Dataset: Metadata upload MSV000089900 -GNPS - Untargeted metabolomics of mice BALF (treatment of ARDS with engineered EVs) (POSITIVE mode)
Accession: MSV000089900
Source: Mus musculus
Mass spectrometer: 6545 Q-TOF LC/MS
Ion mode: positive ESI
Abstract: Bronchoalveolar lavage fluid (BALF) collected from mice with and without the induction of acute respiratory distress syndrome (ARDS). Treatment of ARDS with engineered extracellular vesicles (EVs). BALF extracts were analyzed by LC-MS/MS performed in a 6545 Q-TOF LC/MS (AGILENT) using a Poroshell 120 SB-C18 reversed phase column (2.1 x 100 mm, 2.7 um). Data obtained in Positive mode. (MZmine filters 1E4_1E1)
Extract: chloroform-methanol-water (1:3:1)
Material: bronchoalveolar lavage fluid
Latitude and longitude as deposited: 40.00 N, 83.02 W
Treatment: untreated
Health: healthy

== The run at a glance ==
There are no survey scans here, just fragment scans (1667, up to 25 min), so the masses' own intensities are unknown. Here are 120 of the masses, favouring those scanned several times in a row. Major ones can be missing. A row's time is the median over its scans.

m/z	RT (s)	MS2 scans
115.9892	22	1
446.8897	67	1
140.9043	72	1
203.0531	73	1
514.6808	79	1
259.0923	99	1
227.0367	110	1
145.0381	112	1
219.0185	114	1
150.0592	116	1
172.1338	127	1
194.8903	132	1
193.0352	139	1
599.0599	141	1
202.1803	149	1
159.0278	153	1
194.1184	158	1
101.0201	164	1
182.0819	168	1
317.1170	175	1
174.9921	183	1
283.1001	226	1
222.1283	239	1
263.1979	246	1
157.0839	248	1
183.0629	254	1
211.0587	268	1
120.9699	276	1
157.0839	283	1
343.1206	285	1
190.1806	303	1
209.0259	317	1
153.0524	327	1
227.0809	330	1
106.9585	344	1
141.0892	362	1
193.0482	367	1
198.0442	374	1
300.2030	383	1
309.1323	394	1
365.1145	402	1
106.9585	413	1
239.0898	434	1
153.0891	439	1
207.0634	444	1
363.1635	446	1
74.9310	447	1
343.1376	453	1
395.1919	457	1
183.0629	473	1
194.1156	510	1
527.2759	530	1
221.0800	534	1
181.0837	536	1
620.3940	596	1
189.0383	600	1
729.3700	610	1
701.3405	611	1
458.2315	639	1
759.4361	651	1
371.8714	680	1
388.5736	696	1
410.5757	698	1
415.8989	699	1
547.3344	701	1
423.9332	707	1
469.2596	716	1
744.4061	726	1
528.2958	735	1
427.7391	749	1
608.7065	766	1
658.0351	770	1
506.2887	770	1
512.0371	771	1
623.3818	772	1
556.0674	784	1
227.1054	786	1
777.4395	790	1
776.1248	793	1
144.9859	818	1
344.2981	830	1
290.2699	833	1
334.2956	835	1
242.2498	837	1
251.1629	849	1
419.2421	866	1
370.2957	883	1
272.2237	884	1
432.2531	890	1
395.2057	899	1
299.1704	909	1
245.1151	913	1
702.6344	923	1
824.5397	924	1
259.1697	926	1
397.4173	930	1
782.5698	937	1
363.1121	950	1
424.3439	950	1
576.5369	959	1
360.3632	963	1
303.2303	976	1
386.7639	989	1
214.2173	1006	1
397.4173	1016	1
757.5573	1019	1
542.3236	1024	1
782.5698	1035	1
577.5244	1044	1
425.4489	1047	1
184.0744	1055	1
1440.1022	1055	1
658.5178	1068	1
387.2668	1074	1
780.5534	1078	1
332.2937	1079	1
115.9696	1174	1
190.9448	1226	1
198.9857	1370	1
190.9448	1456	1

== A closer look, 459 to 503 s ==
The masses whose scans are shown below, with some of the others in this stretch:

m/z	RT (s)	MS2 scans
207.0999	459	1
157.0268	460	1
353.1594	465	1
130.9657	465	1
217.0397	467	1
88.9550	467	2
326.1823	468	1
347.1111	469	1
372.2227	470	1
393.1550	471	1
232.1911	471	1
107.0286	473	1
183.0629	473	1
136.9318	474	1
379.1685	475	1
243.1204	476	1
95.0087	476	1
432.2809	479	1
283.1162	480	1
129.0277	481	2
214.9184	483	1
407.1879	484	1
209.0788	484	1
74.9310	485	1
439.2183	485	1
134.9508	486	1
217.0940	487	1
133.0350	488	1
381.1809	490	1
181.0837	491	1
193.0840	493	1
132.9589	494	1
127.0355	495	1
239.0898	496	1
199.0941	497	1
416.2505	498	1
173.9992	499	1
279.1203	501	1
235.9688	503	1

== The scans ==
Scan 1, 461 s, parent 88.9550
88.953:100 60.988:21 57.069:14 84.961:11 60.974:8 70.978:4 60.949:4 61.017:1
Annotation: Reads as inorganic or metal-containing ion.

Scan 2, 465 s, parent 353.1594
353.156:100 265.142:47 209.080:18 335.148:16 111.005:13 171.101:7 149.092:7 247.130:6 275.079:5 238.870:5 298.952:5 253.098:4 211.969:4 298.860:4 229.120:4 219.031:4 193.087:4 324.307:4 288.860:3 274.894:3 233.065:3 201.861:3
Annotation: Neutral losses: H2O to 335.148. C16H26NaO7+; most likely C16H26O7 as [M+Na]+. No structure assigned. A better scan would help confirm this.

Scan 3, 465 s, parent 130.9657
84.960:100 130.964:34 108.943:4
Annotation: Reads as inorganic or metal-containing ion. A better scan would help confirm this.

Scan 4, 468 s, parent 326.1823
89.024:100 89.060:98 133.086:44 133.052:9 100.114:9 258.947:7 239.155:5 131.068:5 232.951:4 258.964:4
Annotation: Tentative formulas, best first: C13H28NO8+, score 0.45.

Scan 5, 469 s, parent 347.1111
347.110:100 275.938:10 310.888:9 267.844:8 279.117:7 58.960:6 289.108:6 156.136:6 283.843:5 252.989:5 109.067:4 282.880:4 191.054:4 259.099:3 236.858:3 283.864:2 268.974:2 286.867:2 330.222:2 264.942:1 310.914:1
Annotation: Ion formula probably C13H24KO8+. This ion alone may not settle the call.

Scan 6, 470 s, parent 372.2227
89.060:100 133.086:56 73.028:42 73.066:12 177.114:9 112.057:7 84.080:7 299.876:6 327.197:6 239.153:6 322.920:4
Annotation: Assigned ions: 133.086 C6H13O3+, 89.060 C4H9O2+. C15H34NO9+; most likely C15H30O9 as [M+NH4]+. No structure assigned. Likely class: Carboxylic acids and derivatives.
Chance of each structure for C15H30O9 [M+NH4]+: O=COCCOCCOCCOCCOCCOCCOCCO (in silico) (0.22) | O=C(O)CCOCCOCCOCCOCCOCCOCCO (0.05) | none of these (0.73)

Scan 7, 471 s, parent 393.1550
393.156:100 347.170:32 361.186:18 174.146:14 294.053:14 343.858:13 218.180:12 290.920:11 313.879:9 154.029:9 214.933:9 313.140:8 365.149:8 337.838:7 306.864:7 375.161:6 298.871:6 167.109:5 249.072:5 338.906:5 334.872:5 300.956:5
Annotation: Appears at about the same time as scan 6, and the two masses fit one molecule, C15H30O9, as [M+NH4]+ there and [M+K]+ here. The ion is then C15H30KO9+.

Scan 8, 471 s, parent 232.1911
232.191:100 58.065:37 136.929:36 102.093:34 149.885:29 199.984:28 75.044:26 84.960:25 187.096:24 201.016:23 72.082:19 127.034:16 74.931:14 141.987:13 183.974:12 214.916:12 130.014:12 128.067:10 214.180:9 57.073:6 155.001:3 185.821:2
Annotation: Neutral losses: H2O to 214.180. Fragment formulas: 214.180 C12H24NO2+, 75.044 C3H7O2+, 72.082 C4H10N+, 58.065 C3H8N+. C12H26NO3+; most likely C12H25NO3 as [M+H]+. No structure assigned. Some main peaks are unassigned, so the spectrum may be mixed.

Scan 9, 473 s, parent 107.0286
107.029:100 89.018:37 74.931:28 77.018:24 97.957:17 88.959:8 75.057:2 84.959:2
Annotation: Neutral losses: H2O to 89.018, CH2O to 77.018.

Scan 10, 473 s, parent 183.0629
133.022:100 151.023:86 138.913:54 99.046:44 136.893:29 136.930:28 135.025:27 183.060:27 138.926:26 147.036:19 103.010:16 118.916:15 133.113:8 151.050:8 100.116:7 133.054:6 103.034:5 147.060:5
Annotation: Ion formula probably C7H12NaO4+. A better scan would help confirm this. Some main peaks are unassigned, so the spectrum may be mixed.

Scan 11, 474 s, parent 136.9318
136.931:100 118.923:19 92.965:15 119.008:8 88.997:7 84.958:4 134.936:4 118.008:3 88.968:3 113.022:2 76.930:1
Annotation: Reads as inorganic or metal-containing ion. A better scan would help confirm this.

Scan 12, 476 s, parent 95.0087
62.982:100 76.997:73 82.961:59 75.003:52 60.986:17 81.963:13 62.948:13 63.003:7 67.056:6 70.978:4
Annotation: Neutral losses: H2O to 76.997, HF to 75.003, CH4O to 62.982.

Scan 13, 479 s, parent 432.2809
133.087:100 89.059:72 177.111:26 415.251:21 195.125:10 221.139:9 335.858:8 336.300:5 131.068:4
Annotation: Ion formula probably C18H42NO10+. This ion alone may not settle the call.

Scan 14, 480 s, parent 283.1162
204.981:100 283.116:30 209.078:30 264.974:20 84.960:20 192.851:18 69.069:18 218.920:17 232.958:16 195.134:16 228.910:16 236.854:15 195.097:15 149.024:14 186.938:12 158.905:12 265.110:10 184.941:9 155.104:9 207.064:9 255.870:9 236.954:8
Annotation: Ion formula probably C12H20NaO6+. Some main peaks are unassigned, so the spectrum may be mixed.

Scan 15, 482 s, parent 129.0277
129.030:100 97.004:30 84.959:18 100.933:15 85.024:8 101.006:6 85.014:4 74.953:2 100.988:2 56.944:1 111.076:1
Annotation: Reads as inorganic or metal-containing ion. A better scan would help confirm this.

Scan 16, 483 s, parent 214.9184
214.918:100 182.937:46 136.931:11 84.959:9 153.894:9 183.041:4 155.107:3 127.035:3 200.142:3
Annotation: Reads as inorganic or metal-containing ion. A better scan would help confirm this.

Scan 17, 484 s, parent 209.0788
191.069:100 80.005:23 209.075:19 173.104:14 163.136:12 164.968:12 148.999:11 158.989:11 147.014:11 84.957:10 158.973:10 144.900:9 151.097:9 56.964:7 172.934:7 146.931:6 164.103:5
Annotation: Neutral losses: H2O to 191.069.

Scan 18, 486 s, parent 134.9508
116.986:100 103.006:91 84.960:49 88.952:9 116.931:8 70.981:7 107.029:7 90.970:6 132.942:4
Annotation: Reads as inorganic or metal-containing ion.

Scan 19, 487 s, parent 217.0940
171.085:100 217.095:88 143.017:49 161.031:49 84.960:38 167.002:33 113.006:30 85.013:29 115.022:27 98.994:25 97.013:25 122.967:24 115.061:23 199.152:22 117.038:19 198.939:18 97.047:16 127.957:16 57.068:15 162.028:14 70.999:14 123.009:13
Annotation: Neutral losses: C4H8 to 161.031.

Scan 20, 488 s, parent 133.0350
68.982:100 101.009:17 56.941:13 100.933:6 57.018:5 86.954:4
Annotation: Reads as magnesium adduct ion (MgC3H9O4+).

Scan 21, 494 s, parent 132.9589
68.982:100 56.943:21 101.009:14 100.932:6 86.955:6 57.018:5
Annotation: Reads as inorganic or metal-containing ion.

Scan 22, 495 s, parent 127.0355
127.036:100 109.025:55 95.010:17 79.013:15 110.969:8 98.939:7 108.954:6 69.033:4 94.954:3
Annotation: Reads as magnesium adduct ion (MgC3H7N2O2+). A better scan would help confirm this.

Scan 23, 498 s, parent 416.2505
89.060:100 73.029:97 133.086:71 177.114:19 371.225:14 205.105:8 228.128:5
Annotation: Assigned product ions: 89.060 C4H9O2+, 73.029 C3H5O2+. C17H38NO10+; most likely C17H34O10 as [M+NH4]+. No structure assigned. Likely class: Carboxylic acids and derivatives.
Chance of each structure for C17H34O10 [M+NH4]+: O=COCCOCCOCCOCCOCCOCCOCCOCCO (in silico) (0.21) | none of these (0.79)

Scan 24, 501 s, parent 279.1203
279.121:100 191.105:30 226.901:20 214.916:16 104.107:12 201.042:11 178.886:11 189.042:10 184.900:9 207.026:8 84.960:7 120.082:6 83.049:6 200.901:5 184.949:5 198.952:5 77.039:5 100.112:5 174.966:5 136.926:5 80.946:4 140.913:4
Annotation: No annotation.

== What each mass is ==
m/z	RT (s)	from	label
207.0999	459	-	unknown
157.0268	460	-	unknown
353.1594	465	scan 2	probably C16H26O7 [M+Na]+
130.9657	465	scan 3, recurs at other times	probably an inorganic or metal-containing ion (perhaps background, or a peak's tail)
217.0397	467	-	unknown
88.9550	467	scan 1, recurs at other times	probably an inorganic or metal-containing ion (perhaps background, or a peak's tail)
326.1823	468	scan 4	unknown
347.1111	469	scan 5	tentatively C13H24KO8+
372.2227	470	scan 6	probably C15H30O9 [M+NH4]+
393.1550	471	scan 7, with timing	probably [M+K]+ of the molecule that gives 372.2227 (C15H30O9)
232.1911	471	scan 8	probably C12H25NO3 [M+H]+ (the spectrum may be mixed)
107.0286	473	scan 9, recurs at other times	unknown (perhaps background, or a peak's tail)
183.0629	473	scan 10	tentatively C7H12NaO4+ (the spectrum may be mixed)
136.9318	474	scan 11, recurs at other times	probably an inorganic or metal-containing ion (perhaps background, or a peak's tail)
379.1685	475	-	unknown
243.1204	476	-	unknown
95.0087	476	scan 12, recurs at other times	unknown (perhaps background, or a peak's tail)
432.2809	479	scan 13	tentatively C18H42NO10+
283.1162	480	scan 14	tentatively C12H20NaO6+ (the spectrum may be mixed)
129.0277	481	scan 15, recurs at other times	probably an inorganic or metal-containing ion (perhaps background, or a peak's tail)
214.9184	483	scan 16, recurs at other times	probably an inorganic or metal-containing ion (perhaps background, or a peak's tail)
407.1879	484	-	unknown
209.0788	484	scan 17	unknown
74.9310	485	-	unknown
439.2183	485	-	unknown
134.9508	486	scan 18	probably an inorganic or metal-containing ion
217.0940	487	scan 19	unknown
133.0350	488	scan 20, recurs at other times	probably a magnesium adduct ion (perhaps background, or a peak's tail)
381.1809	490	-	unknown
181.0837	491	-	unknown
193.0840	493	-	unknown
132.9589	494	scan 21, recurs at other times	probably an inorganic or metal-containing ion (perhaps background, or a peak's tail)
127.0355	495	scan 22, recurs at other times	probably a magnesium adduct ion (perhaps background, or a peak's tail)
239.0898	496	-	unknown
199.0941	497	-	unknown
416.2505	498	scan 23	probably C17H34O10 [M+NH4]+
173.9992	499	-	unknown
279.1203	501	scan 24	unknown
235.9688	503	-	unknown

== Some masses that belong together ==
- At 470 s, 2 masses probably come from one molecule, C15H30O9: 372.2227 [M+NH4]+ and 393.1550 [M+K]+.